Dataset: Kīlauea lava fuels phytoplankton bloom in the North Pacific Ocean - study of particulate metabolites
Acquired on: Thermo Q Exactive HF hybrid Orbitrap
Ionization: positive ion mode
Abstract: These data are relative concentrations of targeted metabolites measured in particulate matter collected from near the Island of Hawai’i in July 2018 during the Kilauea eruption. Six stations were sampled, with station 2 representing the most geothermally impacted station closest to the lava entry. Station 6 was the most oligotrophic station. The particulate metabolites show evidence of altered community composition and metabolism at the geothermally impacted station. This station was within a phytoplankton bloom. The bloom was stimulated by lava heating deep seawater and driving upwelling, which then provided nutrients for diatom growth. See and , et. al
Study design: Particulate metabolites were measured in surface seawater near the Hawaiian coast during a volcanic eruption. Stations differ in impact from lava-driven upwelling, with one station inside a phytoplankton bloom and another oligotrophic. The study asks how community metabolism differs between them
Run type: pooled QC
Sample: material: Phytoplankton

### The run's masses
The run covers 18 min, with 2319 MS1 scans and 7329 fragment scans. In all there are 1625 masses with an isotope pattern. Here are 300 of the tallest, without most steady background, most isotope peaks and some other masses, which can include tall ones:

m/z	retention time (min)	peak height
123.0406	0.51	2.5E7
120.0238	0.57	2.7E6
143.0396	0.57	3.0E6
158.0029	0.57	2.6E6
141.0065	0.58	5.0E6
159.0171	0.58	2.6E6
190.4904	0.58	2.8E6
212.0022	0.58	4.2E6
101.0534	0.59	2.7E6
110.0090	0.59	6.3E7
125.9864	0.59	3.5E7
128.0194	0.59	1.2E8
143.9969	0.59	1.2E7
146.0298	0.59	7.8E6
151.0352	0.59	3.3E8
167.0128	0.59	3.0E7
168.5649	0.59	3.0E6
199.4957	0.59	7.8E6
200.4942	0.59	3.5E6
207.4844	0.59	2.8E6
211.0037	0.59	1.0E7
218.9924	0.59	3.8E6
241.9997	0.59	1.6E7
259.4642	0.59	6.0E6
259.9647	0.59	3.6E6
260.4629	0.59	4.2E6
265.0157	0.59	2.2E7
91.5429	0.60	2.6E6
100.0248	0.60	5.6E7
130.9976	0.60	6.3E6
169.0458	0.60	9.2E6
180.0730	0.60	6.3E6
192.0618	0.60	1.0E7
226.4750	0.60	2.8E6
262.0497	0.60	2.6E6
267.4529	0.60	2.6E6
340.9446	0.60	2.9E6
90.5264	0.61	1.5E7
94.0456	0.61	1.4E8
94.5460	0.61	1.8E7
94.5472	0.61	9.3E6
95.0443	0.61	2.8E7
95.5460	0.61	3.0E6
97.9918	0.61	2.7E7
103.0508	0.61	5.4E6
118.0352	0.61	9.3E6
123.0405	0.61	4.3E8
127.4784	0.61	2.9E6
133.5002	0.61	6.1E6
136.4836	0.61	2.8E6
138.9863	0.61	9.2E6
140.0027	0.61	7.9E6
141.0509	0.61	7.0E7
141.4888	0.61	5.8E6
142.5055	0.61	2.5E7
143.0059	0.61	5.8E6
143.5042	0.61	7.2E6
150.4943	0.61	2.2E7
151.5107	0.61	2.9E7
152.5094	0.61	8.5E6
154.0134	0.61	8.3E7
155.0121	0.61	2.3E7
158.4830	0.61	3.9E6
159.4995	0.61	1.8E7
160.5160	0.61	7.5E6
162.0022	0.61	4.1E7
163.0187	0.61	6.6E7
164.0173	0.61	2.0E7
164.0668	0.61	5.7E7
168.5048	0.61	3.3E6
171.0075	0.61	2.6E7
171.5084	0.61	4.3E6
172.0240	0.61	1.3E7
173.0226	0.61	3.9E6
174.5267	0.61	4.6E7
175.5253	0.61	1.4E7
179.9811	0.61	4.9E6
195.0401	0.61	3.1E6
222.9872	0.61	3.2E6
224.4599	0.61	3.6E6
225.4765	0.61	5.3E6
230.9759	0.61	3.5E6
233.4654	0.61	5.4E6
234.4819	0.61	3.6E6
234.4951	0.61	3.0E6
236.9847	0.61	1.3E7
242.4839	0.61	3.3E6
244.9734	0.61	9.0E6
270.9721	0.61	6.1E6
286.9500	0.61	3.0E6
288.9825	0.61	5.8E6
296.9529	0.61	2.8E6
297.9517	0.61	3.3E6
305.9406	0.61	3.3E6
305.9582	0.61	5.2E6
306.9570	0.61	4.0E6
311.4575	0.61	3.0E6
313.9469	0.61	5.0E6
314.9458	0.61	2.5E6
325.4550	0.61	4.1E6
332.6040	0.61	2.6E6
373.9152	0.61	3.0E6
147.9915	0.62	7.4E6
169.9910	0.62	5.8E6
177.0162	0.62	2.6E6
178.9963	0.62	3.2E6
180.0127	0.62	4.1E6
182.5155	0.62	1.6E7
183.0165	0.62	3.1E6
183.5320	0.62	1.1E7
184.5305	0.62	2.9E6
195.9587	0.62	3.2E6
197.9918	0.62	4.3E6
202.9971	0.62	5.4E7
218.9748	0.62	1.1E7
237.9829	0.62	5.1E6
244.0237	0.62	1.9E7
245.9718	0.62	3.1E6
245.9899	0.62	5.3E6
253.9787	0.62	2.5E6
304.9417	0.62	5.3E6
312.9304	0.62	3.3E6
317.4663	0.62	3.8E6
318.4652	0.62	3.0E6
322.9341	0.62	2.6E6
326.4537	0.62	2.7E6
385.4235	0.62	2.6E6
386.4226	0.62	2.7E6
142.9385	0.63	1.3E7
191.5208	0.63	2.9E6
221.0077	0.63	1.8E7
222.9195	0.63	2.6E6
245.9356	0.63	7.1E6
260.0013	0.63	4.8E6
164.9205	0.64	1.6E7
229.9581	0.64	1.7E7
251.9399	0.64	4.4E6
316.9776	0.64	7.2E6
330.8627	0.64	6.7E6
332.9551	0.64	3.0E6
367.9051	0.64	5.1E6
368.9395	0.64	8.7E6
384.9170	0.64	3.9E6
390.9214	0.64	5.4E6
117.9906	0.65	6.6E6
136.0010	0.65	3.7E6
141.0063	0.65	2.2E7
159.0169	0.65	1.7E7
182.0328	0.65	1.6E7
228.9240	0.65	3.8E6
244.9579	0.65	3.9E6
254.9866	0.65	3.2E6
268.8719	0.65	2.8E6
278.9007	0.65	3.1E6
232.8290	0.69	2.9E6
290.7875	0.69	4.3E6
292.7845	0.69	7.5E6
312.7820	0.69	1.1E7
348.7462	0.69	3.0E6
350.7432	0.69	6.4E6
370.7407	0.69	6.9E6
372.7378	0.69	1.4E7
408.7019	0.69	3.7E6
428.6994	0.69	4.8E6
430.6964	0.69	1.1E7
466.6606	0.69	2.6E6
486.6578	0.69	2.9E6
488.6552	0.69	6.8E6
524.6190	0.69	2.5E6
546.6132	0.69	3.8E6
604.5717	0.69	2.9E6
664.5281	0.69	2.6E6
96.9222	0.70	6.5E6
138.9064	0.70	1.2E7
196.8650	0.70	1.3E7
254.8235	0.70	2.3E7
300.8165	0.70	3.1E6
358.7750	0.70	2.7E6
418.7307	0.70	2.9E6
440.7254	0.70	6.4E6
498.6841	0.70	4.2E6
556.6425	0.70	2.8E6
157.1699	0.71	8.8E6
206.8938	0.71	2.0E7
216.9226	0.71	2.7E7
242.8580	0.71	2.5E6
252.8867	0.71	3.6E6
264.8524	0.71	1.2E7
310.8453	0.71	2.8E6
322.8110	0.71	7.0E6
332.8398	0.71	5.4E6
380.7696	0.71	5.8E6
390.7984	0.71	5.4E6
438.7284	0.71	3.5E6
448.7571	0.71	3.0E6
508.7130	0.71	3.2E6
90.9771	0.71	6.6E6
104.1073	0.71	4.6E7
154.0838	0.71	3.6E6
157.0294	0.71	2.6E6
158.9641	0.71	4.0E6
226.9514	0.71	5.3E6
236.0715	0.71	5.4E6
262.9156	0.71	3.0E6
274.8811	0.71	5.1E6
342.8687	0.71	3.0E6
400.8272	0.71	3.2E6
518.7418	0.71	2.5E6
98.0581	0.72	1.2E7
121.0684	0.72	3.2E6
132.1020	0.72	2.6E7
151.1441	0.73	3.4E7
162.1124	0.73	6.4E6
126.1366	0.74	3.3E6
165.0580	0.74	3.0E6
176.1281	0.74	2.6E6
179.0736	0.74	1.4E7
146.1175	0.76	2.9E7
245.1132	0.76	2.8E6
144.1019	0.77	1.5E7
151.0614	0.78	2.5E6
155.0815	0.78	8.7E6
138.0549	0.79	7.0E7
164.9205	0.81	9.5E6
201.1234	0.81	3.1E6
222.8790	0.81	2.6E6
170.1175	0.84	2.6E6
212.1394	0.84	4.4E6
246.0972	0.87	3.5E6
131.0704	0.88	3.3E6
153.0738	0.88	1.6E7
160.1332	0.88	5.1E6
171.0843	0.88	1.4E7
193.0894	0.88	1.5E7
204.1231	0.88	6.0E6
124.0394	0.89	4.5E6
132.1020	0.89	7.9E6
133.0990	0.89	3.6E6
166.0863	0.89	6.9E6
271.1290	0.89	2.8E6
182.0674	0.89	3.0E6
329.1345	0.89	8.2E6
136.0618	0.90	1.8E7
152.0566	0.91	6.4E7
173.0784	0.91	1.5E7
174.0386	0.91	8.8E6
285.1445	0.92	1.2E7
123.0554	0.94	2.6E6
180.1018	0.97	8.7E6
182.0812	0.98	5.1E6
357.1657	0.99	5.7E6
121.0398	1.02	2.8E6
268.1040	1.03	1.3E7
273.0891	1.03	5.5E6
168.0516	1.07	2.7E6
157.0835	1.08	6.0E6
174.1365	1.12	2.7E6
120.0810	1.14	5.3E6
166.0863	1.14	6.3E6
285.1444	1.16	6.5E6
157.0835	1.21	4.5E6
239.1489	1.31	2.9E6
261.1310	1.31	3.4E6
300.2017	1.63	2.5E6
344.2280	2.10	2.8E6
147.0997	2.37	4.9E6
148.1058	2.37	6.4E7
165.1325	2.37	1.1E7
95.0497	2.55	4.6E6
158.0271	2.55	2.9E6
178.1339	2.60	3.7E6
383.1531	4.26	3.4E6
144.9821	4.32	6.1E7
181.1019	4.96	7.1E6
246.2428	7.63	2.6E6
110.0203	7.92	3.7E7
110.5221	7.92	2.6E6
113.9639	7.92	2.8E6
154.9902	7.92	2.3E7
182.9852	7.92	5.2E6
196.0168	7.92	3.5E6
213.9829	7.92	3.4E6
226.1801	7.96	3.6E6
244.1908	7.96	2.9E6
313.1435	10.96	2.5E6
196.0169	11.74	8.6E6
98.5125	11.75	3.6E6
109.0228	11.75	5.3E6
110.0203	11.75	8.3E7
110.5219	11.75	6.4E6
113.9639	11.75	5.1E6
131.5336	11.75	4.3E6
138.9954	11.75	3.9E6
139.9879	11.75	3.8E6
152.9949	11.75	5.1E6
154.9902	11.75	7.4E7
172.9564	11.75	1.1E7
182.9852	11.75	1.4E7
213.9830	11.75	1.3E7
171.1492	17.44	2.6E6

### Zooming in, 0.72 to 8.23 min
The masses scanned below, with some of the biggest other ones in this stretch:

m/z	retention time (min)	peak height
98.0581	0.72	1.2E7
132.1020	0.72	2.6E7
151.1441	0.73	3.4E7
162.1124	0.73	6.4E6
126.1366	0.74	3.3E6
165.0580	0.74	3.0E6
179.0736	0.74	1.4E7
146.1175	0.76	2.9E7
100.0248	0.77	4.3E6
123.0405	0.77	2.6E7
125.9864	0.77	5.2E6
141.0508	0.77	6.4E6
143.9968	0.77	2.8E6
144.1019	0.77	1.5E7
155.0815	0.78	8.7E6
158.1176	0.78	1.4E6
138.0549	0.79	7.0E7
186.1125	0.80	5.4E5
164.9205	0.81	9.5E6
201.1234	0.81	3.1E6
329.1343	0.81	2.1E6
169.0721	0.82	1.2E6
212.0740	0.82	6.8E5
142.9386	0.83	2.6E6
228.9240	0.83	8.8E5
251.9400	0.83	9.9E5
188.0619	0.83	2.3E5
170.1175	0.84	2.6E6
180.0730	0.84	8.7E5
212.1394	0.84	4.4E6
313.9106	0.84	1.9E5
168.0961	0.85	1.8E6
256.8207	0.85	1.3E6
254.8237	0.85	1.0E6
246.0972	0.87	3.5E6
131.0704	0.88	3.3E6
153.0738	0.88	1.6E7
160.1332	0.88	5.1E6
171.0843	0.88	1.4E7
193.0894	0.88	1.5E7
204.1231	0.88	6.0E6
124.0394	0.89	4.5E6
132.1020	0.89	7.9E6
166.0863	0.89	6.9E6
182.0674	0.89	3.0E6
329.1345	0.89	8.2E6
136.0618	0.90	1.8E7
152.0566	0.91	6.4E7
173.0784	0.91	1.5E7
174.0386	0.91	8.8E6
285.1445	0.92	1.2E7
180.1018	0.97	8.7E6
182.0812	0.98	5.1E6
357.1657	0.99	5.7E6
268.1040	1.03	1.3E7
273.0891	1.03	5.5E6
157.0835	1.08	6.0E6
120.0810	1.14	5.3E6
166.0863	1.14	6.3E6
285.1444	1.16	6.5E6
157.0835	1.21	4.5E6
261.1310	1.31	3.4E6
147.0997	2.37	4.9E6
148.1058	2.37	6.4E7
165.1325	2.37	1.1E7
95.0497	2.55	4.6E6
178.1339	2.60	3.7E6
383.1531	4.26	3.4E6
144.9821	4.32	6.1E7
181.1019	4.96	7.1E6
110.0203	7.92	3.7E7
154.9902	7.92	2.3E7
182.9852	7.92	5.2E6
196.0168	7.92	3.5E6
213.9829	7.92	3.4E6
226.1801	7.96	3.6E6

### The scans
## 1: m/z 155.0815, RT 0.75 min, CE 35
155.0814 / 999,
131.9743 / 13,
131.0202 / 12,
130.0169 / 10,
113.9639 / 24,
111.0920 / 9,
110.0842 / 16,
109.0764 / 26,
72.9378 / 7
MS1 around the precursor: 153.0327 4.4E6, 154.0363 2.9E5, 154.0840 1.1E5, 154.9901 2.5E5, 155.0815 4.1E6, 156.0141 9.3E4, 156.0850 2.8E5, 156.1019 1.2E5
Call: C7H11N2O2+; most likely C7H10N2O2 as [M+H]+. No structure assigned.

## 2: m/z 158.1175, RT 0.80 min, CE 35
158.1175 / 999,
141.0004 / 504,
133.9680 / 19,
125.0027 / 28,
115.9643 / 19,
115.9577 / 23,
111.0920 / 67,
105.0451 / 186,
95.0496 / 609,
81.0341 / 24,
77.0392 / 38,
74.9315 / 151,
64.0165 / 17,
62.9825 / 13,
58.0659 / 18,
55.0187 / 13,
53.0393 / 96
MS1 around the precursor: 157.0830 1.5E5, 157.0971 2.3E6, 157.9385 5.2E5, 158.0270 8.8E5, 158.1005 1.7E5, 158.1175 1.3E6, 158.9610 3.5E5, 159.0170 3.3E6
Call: Composition C8H16NO2+; not identified further. This ion alone may not settle the call. The spectrum may be mixed.

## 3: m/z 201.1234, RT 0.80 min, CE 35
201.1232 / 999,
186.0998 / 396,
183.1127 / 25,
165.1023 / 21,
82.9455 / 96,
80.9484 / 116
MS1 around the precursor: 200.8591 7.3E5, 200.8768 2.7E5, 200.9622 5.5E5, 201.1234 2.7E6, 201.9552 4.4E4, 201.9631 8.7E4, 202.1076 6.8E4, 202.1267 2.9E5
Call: C9H17N2O3+; most likely C9H16N2O3 as [M+H]+. No structure assigned.
Candidates for C9H16N2O3 [M+H]+, with the chance of each: CN=C1CC(O)(CO)CC(N)=C1OC (in silico): 0.13 | not listed: 0.87
Assigned peaks: 201.1232 = precursor | 183.1127 = C9H15N2O2+ | 165.1023 = C9H13N2O+

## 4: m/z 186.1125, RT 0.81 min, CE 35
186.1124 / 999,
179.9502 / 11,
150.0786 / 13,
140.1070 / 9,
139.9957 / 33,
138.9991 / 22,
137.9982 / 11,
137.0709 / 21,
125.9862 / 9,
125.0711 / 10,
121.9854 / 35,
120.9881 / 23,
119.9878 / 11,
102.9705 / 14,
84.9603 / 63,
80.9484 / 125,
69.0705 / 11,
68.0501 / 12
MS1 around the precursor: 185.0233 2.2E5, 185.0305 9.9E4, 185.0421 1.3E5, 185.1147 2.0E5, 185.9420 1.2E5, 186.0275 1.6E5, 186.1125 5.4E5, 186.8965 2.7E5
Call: Composition C9H16NO3+; not identified further. This scan alone may not settle the call. The spectrum may be mixed.

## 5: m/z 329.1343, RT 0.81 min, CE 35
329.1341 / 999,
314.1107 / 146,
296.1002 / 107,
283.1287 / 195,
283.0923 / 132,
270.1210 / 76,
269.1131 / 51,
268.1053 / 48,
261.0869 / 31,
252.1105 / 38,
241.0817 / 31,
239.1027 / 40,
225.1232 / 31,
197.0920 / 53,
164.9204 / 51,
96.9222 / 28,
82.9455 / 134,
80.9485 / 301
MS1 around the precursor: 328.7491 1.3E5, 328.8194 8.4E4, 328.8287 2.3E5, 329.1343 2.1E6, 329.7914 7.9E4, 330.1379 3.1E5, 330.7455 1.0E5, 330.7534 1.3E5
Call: Composition C14H21N2O7+; not identified further. Class: Carboxylic acids and derivatives.
Assigned peaks: 329.1341 = precursor | 314.1107 = C13H18N2O7+• | 296.1002 = C13H16N2O6+• | 283.1287 = C13H19N2O5+ | 283.0923 = C12H15N2O6+ | 270.1210 = C12H18N2O5+• | 269.1131 = C12H17N2O5+ | 268.1053 = C12H16N2O5+• | 261.0869 = C13H13N2O4+ | 252.1105 = C12H16N2O4+• | 241.0817 = C10H13N2O5+ | 239.1027 = C11H15N2O4+ | 225.1232 = C11H17N2O3+ | 197.0920 = C9H13N2O3+

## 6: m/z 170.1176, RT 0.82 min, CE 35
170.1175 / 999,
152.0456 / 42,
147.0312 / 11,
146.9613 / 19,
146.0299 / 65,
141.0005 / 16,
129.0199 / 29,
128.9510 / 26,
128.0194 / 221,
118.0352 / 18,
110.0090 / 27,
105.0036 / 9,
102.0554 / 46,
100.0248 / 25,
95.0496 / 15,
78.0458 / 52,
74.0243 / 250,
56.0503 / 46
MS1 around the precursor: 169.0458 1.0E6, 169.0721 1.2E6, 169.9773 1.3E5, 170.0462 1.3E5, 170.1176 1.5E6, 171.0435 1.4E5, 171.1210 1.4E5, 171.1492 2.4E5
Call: Tentative composition C9H16NO2+.

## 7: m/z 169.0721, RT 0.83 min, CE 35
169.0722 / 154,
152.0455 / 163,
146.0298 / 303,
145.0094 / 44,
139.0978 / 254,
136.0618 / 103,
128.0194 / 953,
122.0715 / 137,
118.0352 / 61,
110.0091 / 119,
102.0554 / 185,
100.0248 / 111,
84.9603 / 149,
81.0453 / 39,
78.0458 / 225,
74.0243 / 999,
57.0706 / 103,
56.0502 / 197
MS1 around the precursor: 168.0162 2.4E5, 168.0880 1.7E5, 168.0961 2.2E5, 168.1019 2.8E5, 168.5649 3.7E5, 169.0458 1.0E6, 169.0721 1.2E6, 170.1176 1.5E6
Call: Tentative composition C6H9N4O2+. The spectrum may be mixed.

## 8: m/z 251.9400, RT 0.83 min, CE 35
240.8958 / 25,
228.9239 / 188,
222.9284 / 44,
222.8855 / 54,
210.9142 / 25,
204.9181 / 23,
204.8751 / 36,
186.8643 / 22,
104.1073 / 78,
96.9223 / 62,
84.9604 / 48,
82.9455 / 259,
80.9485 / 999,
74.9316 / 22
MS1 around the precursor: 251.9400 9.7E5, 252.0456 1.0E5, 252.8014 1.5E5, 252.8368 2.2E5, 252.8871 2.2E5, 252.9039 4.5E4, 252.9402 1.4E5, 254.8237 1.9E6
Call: Likely inorganic or metal-containing ion.

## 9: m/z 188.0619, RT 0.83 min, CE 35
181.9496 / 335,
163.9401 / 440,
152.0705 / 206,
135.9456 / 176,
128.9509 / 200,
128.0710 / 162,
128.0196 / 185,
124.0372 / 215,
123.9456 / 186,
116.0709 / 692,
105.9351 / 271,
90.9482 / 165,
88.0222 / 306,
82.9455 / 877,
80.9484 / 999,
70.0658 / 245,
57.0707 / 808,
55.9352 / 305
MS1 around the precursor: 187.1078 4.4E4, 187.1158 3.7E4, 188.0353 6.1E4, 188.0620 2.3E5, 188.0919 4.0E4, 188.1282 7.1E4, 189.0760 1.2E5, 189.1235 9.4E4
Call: Formula: undetermined. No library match. The spectrum may be mixed.

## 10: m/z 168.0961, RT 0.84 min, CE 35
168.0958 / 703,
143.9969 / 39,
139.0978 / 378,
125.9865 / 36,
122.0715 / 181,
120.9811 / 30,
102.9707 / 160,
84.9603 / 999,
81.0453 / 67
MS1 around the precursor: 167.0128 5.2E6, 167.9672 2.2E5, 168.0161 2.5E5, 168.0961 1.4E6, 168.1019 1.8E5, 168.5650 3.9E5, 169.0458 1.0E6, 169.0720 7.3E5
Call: Formula: undetermined. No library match.

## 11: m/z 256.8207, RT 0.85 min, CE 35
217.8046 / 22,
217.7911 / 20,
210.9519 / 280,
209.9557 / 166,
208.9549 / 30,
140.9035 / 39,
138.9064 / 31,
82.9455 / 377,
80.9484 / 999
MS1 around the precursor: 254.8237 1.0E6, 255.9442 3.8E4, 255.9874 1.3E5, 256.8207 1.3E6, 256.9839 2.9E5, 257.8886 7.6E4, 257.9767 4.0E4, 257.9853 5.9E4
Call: Likely inorganic or metal-containing ion.

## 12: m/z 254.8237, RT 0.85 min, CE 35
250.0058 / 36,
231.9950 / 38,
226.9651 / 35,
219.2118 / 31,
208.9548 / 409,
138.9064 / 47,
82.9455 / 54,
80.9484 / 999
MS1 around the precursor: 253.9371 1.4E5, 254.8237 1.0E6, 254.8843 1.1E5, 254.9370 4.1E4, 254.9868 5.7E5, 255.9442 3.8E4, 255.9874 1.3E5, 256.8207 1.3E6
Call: Likely inorganic or metal-containing ion.

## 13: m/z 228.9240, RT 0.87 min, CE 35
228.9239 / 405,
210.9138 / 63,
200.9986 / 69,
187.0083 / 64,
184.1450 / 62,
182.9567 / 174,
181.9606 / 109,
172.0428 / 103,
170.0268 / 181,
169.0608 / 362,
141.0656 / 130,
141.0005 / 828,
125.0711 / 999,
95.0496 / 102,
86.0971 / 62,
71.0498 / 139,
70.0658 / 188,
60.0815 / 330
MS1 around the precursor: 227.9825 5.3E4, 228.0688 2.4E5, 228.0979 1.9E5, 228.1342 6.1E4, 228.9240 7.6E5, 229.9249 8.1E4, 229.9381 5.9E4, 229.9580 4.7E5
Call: Formula: undetermined. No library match.

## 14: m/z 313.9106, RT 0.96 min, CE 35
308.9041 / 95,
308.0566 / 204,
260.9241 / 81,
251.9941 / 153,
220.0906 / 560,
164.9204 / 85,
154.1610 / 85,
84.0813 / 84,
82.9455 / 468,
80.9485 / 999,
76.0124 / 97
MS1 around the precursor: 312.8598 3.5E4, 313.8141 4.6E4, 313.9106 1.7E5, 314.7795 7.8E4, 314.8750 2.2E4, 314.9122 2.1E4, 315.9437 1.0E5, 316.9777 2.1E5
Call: Likely inorganic or metal-containing ion. This scan alone may not settle the call.

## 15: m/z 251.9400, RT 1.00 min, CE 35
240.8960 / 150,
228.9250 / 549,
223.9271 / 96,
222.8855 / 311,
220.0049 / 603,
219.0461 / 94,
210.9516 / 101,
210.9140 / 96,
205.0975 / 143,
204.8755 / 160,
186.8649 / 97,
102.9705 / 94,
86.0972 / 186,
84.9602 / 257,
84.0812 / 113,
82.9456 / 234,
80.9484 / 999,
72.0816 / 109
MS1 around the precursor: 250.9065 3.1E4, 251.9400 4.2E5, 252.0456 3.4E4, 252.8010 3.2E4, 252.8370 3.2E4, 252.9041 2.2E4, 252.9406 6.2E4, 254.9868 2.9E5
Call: Likely inorganic or metal-containing ion.

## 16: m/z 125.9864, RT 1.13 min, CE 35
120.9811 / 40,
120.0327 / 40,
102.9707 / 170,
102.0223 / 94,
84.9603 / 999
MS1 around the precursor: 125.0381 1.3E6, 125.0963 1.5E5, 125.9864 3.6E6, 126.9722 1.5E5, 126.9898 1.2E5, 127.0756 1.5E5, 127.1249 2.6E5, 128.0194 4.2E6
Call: Likely calcium adduct ion: CaC3H4NO2+.

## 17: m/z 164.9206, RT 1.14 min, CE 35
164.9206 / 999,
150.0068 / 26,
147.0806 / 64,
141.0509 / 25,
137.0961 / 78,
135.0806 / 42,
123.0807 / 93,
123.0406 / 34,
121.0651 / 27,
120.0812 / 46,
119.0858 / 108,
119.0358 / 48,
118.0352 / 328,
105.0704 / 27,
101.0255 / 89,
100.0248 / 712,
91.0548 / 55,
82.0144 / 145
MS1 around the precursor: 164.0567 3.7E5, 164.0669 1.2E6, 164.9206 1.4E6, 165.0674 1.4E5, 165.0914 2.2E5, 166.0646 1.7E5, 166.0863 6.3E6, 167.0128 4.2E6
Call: Formula: undetermined. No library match.

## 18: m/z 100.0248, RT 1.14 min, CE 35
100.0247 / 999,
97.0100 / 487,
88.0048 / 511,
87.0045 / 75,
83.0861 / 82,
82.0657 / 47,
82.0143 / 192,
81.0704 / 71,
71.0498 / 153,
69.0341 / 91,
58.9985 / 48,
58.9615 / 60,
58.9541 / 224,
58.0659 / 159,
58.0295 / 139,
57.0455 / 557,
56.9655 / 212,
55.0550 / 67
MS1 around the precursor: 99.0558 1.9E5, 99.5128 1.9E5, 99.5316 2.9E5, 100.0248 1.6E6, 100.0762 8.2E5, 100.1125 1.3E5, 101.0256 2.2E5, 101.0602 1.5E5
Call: Precursor loses H2O to 82.0143. Formula: undetermined. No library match. The spectrum may be mixed.

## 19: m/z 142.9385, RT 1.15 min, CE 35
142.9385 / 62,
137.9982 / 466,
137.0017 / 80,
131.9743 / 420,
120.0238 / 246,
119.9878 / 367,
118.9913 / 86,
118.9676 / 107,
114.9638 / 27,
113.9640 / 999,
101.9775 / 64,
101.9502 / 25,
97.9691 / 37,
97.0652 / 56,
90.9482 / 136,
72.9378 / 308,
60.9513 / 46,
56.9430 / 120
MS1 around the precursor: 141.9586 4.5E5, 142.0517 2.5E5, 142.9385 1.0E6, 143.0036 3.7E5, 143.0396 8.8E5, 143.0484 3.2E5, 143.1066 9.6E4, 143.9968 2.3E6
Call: Likely inorganic or metal-containing ion. The spectrum may be mixed.

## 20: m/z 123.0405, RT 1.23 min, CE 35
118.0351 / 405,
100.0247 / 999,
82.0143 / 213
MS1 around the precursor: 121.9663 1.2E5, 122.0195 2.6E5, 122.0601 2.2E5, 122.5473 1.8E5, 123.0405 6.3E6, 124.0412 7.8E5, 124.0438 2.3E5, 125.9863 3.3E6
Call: Likely magnesium adduct ion: MgC4H7N2O+.

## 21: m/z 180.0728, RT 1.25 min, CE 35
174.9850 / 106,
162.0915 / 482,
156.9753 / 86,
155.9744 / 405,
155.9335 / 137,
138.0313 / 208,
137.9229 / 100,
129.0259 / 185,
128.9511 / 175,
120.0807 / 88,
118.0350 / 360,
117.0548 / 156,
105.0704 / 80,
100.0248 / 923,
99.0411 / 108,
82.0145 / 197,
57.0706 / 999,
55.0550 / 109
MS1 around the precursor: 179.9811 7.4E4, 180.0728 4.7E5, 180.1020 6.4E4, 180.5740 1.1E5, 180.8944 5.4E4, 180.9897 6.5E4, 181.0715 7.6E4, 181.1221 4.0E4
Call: Formula: undetermined. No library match.

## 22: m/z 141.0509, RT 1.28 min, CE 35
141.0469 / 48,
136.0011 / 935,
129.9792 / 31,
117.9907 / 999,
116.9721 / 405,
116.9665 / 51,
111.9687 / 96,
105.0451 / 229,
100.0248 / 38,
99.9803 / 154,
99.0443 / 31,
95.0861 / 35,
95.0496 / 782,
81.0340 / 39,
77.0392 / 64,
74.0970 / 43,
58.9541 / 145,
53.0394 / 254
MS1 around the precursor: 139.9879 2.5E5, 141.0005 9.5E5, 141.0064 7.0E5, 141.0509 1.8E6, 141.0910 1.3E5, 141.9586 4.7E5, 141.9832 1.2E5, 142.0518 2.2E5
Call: Formula: undetermined. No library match. The spectrum may be mixed.

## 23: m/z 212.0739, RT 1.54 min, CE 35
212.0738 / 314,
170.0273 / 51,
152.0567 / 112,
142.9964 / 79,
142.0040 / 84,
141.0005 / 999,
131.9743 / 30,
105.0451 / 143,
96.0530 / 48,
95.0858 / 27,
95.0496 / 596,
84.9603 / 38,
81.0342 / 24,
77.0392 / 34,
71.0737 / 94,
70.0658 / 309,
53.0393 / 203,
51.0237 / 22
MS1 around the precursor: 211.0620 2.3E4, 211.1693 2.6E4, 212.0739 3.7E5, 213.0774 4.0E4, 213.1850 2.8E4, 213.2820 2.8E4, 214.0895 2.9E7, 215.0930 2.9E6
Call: [M+H]+ of C10H13NO2S; a weak lead is 1-(benzenesulfonyl)pyrrolidine, O=S(=O)(c1ccccc1)N1CCCC1 or something close to it. Class: Benzene and substituted derivatives.
Candidates for C10H13NO2S [M+H]+, with the chance of each: 1-(benzenesulfonyl)pyrrolidine, O=S(=O)(c1ccccc1)N1CCCC1: 0.44 | not listed: 0.56
Assigned peaks: 212.0738 = precursor | 170.0273 = C7H8NO2S+ | 141.0005 = C6H5O2S+ | 95.0496 = C6H7O+ | 70.0658 = C4H8N+ | 53.0393 = C4H5+

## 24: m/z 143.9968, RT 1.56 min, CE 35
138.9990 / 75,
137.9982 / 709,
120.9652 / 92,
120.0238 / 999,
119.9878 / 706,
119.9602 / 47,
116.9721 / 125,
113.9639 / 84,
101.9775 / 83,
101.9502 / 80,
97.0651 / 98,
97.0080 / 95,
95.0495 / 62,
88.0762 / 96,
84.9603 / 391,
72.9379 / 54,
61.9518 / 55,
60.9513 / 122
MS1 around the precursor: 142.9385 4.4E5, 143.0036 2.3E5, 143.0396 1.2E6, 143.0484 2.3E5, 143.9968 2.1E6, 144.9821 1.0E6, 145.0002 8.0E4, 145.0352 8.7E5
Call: Formula: undetermined. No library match.

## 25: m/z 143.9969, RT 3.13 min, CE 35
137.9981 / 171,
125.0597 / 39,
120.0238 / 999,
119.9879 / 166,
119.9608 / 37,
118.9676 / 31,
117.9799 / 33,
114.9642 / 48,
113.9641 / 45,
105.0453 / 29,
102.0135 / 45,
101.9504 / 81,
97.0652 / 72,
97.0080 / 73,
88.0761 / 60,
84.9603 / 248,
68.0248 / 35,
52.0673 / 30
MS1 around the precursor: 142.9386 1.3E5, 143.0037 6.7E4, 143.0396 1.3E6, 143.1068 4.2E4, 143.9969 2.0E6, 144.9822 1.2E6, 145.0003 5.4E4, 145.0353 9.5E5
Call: Formula: undetermined. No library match.

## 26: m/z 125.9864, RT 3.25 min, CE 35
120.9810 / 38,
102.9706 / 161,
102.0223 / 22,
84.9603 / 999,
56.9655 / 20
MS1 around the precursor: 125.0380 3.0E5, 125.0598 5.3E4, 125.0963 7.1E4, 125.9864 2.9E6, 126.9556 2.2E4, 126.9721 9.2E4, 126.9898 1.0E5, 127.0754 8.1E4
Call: Likely calcium adduct ion: CaC3H4NO2+.

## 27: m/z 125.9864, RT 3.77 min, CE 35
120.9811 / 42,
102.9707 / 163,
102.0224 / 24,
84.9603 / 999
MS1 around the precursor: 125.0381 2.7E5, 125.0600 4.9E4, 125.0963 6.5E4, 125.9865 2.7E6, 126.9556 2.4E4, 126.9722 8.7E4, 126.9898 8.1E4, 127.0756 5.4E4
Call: Likely calcium adduct ion: CaC3H4NO2+.

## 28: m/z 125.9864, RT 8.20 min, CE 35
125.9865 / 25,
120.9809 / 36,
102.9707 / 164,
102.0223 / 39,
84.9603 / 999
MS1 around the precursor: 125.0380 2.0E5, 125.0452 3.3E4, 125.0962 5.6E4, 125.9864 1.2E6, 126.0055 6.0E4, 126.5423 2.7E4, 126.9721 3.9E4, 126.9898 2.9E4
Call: Likely calcium adduct ion: CaC3H4NO2+.

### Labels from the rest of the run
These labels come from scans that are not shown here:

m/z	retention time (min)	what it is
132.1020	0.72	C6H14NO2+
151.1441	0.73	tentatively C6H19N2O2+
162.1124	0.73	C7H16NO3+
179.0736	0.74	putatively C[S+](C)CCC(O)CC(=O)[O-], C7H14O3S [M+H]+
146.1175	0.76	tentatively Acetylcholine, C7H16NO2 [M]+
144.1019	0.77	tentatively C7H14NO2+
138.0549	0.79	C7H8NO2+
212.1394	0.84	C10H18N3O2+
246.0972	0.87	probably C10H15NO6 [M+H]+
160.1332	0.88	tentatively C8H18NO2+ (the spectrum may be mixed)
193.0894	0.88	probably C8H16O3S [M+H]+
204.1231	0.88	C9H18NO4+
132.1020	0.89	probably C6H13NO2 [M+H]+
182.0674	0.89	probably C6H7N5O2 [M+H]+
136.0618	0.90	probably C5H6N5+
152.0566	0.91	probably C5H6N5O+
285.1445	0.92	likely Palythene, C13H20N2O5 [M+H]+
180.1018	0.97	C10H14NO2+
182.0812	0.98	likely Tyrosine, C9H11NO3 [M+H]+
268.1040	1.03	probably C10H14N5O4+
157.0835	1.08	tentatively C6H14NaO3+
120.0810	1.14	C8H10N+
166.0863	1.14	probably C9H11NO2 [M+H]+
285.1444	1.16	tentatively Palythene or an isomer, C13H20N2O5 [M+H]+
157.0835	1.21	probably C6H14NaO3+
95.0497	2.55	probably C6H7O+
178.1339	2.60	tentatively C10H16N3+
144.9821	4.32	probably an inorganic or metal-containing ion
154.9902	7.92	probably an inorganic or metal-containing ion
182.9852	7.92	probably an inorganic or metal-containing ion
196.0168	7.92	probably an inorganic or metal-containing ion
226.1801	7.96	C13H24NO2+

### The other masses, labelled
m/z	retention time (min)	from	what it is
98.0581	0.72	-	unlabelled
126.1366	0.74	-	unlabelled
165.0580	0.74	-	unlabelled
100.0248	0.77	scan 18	unlabelled
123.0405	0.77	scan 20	probably a magnesium adduct ion
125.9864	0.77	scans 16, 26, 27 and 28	probably a calcium adduct ion
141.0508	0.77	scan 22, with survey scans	probably an isotope peak of 138.0549
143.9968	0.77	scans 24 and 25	unlabelled
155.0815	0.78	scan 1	probably C7H10N2O2 [M+H]+
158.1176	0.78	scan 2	probably C8H16NO2+ (the spectrum may be mixed)
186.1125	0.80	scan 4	probably C9H16NO3+ (the spectrum may be mixed)
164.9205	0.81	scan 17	unlabelled
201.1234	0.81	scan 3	probably C9H16N2O3 [M+H]+
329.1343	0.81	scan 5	C14H21N2O7+
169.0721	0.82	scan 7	tentatively C6H9N4O2+ (the spectrum may be mixed)
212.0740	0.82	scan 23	tentatively 1-(benzenesulfonyl)pyrrolidine or an isomer, C10H13NO2S [M+H]+
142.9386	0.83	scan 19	probably an inorganic or metal-containing ion
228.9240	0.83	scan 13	unlabelled
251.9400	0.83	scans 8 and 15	probably an inorganic or metal-containing ion
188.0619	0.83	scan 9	unlabelled
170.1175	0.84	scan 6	tentatively C9H16NO2+
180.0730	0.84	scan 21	unlabelled
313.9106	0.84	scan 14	probably an inorganic or metal-containing ion
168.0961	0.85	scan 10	unlabelled
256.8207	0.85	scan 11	probably an inorganic or metal-containing ion
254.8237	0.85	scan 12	probably an inorganic or metal-containing ion
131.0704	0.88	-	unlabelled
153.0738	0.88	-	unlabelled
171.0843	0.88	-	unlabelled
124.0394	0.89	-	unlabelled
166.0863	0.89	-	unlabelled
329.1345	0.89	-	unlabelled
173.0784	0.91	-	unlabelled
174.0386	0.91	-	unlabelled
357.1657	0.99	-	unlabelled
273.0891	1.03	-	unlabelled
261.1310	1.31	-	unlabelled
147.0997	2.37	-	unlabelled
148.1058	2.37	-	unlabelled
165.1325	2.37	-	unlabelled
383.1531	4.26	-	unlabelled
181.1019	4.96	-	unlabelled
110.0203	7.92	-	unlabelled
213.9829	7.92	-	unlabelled